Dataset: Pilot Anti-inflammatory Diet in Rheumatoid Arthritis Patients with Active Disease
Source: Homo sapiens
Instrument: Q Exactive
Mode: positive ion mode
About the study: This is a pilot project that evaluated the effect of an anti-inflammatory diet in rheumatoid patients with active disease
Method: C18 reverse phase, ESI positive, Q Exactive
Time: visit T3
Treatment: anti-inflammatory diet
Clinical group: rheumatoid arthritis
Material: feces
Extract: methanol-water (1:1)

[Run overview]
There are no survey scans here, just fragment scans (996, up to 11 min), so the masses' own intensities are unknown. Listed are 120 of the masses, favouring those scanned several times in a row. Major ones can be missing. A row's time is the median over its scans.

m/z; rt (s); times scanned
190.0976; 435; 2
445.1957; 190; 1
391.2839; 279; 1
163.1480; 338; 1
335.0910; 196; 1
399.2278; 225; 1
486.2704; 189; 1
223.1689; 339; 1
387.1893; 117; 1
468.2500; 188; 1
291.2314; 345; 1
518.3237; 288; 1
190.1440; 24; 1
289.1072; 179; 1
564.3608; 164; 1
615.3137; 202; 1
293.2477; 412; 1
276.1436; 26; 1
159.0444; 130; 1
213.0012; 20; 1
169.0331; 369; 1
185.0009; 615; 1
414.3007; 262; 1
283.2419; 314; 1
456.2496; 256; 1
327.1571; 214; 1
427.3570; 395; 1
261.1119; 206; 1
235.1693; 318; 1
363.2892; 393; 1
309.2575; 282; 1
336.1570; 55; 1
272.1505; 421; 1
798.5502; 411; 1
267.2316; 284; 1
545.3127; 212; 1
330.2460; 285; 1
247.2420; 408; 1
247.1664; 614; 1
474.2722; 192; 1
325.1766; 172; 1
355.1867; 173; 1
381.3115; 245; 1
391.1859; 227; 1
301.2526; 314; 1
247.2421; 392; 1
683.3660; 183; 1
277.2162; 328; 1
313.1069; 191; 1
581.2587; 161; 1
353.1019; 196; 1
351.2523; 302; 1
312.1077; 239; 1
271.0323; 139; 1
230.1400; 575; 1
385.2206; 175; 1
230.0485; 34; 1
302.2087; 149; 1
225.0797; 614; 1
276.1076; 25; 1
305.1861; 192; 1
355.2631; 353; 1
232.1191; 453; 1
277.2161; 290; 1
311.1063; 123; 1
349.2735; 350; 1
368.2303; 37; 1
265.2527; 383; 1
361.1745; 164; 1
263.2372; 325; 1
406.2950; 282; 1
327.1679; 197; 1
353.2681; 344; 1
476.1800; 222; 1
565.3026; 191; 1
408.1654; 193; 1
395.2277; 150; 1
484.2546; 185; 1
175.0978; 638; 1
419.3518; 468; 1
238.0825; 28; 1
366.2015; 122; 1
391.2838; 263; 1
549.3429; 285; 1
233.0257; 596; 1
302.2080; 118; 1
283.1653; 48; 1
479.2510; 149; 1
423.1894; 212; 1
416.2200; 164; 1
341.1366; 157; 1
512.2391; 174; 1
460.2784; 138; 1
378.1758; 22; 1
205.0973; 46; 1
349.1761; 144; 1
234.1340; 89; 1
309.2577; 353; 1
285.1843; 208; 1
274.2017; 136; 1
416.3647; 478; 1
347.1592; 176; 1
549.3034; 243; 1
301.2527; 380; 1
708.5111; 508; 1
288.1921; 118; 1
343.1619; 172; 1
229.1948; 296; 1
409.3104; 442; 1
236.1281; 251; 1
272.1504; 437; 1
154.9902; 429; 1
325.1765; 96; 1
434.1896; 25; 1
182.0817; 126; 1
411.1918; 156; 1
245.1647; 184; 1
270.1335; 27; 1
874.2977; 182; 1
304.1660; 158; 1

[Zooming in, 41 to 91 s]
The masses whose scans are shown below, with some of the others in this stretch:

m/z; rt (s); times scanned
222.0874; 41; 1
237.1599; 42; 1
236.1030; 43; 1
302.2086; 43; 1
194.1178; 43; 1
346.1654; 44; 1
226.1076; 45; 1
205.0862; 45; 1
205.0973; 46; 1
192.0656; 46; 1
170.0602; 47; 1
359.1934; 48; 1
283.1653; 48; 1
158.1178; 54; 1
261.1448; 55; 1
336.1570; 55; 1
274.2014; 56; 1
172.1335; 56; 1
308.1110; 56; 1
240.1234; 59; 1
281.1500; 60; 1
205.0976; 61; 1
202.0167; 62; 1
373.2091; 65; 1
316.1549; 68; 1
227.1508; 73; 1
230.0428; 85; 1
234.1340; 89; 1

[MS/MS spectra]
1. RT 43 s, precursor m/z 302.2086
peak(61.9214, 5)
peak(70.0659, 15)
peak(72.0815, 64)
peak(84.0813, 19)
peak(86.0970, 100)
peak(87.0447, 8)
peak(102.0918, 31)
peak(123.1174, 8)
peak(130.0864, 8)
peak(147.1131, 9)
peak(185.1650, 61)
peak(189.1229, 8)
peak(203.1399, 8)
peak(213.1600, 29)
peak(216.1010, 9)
[M+H]+ of C14H27N3O4; a weak lead is Ile-Val-Ala, CCC(C)C(N)C(=O)NC(C(=O)NC(C)C(=O)O)C(C)C or something close to it.
Annotated peaks:
- m/z 70.0659 C4H8N+
- m/z 72.0815 C4H10N+
- m/z 84.0813 C5H10N+
- m/z 86.0970 C5H12N+
- m/z 87.0447 C4H7O2+
- m/z 102.0918 C5H12NO+
- m/z 123.1174 C9H15+
- m/z 130.0864 C6H12NO2+
- m/z 147.1131 C6H15N2O2+
- m/z 185.1650 C10H21N2O+
- m/z 189.1229 C8H17N2O3+
- m/z 203.1399 C9H19N2O3+ (C5H9NO lost)
- m/z 213.1600 C11H21N2O2+ (C3H7NO2 lost)
Candidates for C14H27N3O4 [M+H]+, with the chance of each:
- Ile-Val-Ala, CCC(C)C(N)C(=O)NC(C(=O)NC(C)C(=O)O)C(C)C: 0.24
- Val-Ile-Ala, CCC(C)C(NC(=O)C(N)C(C)C)C(=O)NC(C)C(=O)O: 0.04
- Leu-Val-Ala, CC(C)CC(N)C(=O)NC(C(=O)NC(C)C(=O)O)C(C)C: 0.03
- something else: 0.69

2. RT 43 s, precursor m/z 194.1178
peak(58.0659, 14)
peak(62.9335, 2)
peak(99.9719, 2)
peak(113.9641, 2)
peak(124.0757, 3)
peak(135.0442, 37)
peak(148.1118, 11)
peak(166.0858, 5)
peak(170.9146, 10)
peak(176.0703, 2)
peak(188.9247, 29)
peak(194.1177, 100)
Tentatively (4-carboxyphenyl)methyl-trimethylazanium, C[N+](C)(C)Cc1ccc(C(=O)O)cc1 (C11H16NO2, [M]+).
Annotated peaks:
- m/z 58.0659 C3H8N+
- m/z 124.0757 C7H10NO+ (C4H6O lost)
- m/z 135.0442 C8H7O2+ (C3H9N lost)
- m/z 148.1118 C10H14N+ (CH2O2 lost)
- m/z 166.0858 C9H12NO2+ (C2H4 lost)
- m/z 194.1177 C11H16NO2+ precursor
Candidates for C11H16NO2 [M]+, with the chance of each:
- (4-carboxyphenyl)methyl-trimethylazanium, C[N+](C)(C)Cc1ccc(C(=O)O)cc1: 0.66
- (3-carboxyphenyl)methyl-trimethylazanium, C[N+](C)(C)Cc1cccc(C(=O)O)c1: 0.03
- something else: 0.31

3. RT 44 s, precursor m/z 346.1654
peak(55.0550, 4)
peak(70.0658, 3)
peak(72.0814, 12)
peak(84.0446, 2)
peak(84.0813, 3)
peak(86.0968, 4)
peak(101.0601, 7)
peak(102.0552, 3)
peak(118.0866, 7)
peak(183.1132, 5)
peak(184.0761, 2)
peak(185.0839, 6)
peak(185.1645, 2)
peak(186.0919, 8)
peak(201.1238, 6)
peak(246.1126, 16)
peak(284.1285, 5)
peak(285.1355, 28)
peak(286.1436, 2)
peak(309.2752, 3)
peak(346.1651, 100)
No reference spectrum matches. Tentative formulas, best first: C19H24NO5+ 0.78. Under C19H24NO5+: assigned ions: 286.1436 C17H20NO3+, 284.1285 C17H18NO3+, 246.1126 C14H16NO3+, 186.0919 C12H12NO+, 184.0761 C12H10NO+, 101.0601 C5H9O2+, 55.0550 C4H7+.

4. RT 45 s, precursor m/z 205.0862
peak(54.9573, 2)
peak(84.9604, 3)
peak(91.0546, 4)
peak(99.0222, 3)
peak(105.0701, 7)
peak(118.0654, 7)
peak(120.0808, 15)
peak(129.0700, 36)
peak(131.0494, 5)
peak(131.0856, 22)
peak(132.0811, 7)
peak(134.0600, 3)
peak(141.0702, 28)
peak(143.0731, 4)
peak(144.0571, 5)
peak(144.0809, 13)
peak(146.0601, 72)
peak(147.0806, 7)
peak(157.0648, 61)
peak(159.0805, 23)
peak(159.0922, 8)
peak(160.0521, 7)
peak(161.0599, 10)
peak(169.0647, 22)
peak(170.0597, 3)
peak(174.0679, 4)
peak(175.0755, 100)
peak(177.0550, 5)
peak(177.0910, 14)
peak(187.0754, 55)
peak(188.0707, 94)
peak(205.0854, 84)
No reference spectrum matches. No formula scored well. Precursor loses H2O to 187.0754, CH2O to 175.0755, CH2O2 to 159.0805, CH2O2 + H2O to 141.0702. Small ions: 159.0922 C10H11N2+, 144.0809 C10H10N+, 141.0702 C11H9+, 132.0811 C9H10N+, 131.0856 C10H11+, 129.0700 C10H9+, 105.0701 C8H9+.

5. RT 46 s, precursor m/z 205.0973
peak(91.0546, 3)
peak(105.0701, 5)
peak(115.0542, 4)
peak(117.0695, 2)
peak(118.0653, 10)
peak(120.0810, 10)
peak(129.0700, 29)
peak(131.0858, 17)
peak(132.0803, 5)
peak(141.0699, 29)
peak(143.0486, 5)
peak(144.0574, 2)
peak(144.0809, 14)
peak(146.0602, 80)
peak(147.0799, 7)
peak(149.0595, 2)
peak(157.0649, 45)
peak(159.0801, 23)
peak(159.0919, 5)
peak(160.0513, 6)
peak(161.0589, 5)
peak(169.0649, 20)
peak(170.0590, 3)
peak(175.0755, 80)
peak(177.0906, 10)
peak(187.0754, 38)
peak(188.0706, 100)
Likely Tryptophan, NC(Cc1c[nH]c2ccccc12)C(=O)O (C11H12N2O2, [M+H]+).
Annotated peaks:
- m/z 105.0701 C8H9+
- m/z 115.0542 C9H7+ (C2H6N2O2 lost)
- m/z 118.0653 C8H8N+ (*c1c[nH]c2ccccc12)
- m/z 120.0810 C8H10N+ (C3H3NO2 lost)
- m/z 129.0700 C10H9+ (CH4N2O2 lost)
- m/z 131.0858 C10H11+ (CH2N2O2 lost)
- m/z 132.0803 C9H10N+ (*Cc1c[nH]c2ccccc12)
- m/z 143.0486 C10H7O+ (CH6N2O lost)
- m/z 144.0809 C10H10N+ (CH3NO2 lost)
- m/z 146.0602 C9H8NO+ (C2H5NO lost)
- m/z 147.0799 C10H11O+ (CH2N2O lost)
- m/z 159.0919 C10H11N2+ tryptophan immonium
- m/z 188.0706 C11H10NO2+ (NH3 lost)
Candidates for C11H12N2O2 [M+H]+, with the chance of each:
- Tryptophan, NC(Cc1c[nH]c2ccccc12)C(=O)O: 0.80
- 2-(1H-indol-3-ylmethylamino)acetic acid, O=C(O)CNCc1c[nH]c2ccccc12: 0.08
- something else: 0.12

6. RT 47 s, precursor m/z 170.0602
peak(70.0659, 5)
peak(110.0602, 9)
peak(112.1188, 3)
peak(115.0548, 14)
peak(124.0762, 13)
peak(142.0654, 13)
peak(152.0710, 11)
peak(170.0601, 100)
Ion formula C11H8NO+; adduct and structure open.

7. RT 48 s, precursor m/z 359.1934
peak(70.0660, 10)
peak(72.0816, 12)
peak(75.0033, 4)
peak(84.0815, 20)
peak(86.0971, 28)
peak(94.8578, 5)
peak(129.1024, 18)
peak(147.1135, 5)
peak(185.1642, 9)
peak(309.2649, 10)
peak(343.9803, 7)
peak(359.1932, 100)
Best ion formula, uncertain: C15H27N4O6+.
Annotated peaks:
- m/z 70.0660 C4H8N+
- m/z 72.0816 C4H10N+
- m/z 84.0815 C5H10N+
- m/z 86.0971 C5H12N+
- m/z 129.1024 C6H13N2O+
- m/z 147.1135 C6H15N2O2+
- m/z 359.1932 C15H27N4O6+ precursor

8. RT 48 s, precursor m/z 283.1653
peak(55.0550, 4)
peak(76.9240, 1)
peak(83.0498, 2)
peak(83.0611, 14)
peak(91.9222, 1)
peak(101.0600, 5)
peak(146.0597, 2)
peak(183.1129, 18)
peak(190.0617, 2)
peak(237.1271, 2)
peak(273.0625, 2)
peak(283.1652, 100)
Best ion formula, uncertain: C14H23N2O4+.
Annotated peaks:
- m/z 55.0550 C4H7+
- m/z 83.0498 C5H7O+
- m/z 83.0611 C4H7N2+
- m/z 101.0600 C5H9O2+
- m/z 146.0597 C9H8NO+
- m/z 183.1129 C9H15N2O2+
- m/z 283.1652 C14H23N2O4+ precursor
Candidates for C14H23N2O4 [M]+, with the chance of each:
- Cc1n(CCCCC(=O)O)cc[n+]1CCCCC(=O)O (in silico): 0.16
- something else: 0.84

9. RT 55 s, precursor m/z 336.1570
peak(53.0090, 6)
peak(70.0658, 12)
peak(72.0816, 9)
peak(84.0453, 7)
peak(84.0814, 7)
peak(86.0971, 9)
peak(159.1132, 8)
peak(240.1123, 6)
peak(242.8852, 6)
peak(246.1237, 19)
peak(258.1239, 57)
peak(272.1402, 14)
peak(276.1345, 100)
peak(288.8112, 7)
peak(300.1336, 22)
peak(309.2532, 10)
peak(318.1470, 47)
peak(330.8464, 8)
C16H22N3O5+; most likely C16H21N3O5 as [M+H]+. No structure assigned. This scan alone may not settle the call.
Annotated peaks:
- m/z 70.0658 C4H8N+
- m/z 72.0816 C4H10N+
- m/z 84.0453 C4H6NO+
- m/z 84.0814 C5H10N+
- m/z 86.0971 C5H12N+
- m/z 159.1132 C7H15N2O2+
- m/z 246.1237 C13H16N3O2+ (C3H6O3 lost)
- m/z 258.1239 C14H16N3O2+ (C2H6O3 lost)
- m/z 272.1402 C15H18N3O2+ (CH2O2 + H2O lost)
- m/z 276.1345 C14H18N3O3+ (C2H4O2 lost)
- m/z 300.1336 C16H18N3O3+ (2 H2O lost)
- m/z 318.1470 C16H20N3O4+ (H2O lost)

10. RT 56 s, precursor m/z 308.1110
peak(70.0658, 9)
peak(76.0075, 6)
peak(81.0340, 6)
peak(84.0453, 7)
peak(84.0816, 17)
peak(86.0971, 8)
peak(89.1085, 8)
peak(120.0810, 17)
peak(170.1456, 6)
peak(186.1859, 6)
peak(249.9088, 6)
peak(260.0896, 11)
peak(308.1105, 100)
Best ion formula, uncertain: C13H19NNaO6+. This ion alone may not settle the call.
Annotated peaks:
- m/z 70.0658 C4H8N+
- m/z 81.0340 C5H5O+
- m/z 84.0453 C4H6NO+
- m/z 84.0816 C5H10N+
- m/z 86.0971 C5H12N+
- m/z 120.0810 C8H10N+
- m/z 260.0896 C12H15NNaO4+ (CH4O2 lost)
- m/z 308.1105 C13H19NNaO6+ precursor

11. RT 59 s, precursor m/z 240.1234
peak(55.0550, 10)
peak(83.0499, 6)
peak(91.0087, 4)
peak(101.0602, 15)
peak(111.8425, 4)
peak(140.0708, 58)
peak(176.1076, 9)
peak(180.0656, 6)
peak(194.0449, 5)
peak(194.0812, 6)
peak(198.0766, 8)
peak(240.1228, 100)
Best ion formula, uncertain: C12H18NO4+. This scan alone may not settle the call.
Annotated peaks:
- m/z 55.0550 C4H7+
- m/z 83.0499 C5H7O+
- m/z 101.0602 C5H9O2+
- m/z 140.0708 C7H10NO2+
- m/z 176.1076 C11H14NO+ (CH2O2 + H2O lost)
- m/z 180.0656 C9H10NO3+ (C3H8O lost)
- m/z 194.0812 C10H12NO3+ (C2H6O lost)
- m/z 198.0766 C9H12NO4+ (C3H6 lost)
- m/z 240.1228 C12H18NO4+ precursor

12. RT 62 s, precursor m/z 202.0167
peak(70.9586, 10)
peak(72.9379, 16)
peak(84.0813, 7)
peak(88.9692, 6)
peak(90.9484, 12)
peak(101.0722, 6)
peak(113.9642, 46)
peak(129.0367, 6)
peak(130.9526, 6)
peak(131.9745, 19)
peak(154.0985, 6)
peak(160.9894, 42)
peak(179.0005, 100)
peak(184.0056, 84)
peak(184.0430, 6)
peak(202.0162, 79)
Probably not a sample metabolite as such: iron adduct ion, FeC6H12NO3+.

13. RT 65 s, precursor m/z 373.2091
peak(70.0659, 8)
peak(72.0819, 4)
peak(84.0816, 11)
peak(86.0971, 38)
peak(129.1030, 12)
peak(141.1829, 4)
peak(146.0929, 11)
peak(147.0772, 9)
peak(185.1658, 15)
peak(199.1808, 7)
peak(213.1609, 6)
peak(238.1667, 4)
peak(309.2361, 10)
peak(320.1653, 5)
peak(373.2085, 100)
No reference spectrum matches. No formula scored well. Small ions: 147.0772 C5H11N2O3+, 146.0929 C5H12N3O2+, 129.1030 C6H13N2O+, 86.0971 C5H12N+, 84.0816 C5H10N+, 70.0659 C4H8N+.

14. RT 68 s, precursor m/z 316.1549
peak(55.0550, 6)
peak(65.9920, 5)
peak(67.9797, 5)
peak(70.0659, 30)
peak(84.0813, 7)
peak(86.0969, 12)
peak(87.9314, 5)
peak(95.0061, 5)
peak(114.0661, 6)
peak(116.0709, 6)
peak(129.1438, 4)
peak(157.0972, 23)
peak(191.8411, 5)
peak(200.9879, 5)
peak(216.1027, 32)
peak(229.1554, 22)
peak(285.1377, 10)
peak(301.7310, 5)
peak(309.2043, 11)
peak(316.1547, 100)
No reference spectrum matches. No formula scored well. Small ions: 116.0709 C5H10NO2+, 114.0661 C4H8N3O+, 86.0969 C5H12N+, 84.0813 C5H10N+, 70.0659 C4H8N+, 55.0550 C4H7+.

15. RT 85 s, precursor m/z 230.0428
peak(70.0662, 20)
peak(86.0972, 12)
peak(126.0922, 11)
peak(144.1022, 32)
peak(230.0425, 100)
Ion formula C10H9NNaO4+; adduct and structure open. This ion alone may not settle the call.

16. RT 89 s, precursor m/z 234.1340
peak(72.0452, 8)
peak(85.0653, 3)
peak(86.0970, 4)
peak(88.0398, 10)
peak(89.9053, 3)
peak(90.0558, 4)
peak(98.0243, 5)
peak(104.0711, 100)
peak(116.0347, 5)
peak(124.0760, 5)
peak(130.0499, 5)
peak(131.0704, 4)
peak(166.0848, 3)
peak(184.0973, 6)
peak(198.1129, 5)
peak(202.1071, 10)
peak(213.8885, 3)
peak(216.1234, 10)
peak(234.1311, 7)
Tentatively Methyl pantothenate, COC(=O)CCNC(=O)C(O)C(C)(C)CO (C10H19NO5, [M+H]+).
Annotated peaks:
- m/z 72.0452 C3H6NO+
- m/z 86.0970 C5H12N+
- m/z 88.0398 C3H6NO2+
- m/z 98.0243 C4H4NO2+
- m/z 104.0711 C4H10NO2+
- m/z 116.0347 C4H6NO3+
- m/z 124.0760 C7H10NO+
- m/z 130.0499 C5H8NO3+
- m/z 184.0973 C9H14NO3+
- m/z 198.1129 C10H16NO3+ (2 H2O lost)
- m/z 202.1071 C9H16NO4+ (CH4O lost)
- m/z 216.1234 C10H18NO4+ (H2O lost)
Candidates for C10H19NO5 [M+H]+, with the chance of each:
- Methyl pantothenate, COC(=O)CCNC(=O)C(O)C(C)(C)CO: 0.64
- something else: 0.36

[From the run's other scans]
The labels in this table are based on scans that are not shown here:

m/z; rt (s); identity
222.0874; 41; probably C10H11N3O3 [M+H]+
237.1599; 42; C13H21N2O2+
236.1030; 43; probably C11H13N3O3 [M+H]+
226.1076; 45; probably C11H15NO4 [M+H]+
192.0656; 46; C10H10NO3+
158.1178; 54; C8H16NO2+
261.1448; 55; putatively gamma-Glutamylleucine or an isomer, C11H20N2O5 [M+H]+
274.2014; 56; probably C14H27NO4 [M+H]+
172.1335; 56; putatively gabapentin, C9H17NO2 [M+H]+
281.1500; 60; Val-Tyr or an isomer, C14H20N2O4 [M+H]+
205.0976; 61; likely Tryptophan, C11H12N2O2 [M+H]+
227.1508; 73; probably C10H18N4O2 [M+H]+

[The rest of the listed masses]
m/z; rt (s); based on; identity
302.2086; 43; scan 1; tentatively Ile-Val-Ala or an isomer, C14H27N3O4 [M+H]+
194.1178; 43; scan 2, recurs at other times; tentatively (4-carboxyphenyl)methyl-trimethylazanium, C11H16NO2 [M]+, usually a lab contaminant (perhaps background, or a peak's tail)
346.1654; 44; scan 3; not assigned
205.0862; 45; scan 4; not assigned
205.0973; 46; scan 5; likely Tryptophan, C11H12N2O2 [M+H]+
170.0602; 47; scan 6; probably C11H8NO+
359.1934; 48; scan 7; tentatively C15H27N4O6+
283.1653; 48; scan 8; tentatively C14H23N2O4+
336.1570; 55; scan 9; probably C16H21N3O5 [M+H]+
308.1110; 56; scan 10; tentatively C13H19NNaO6+
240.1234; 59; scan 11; tentatively C12H18NO4+
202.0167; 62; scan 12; probably an iron adduct ion
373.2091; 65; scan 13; not assigned
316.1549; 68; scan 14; not assigned
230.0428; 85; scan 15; probably C10H9NNaO4+
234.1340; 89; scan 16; tentatively Methyl pantothenate, C10H19NO5 [M+H]+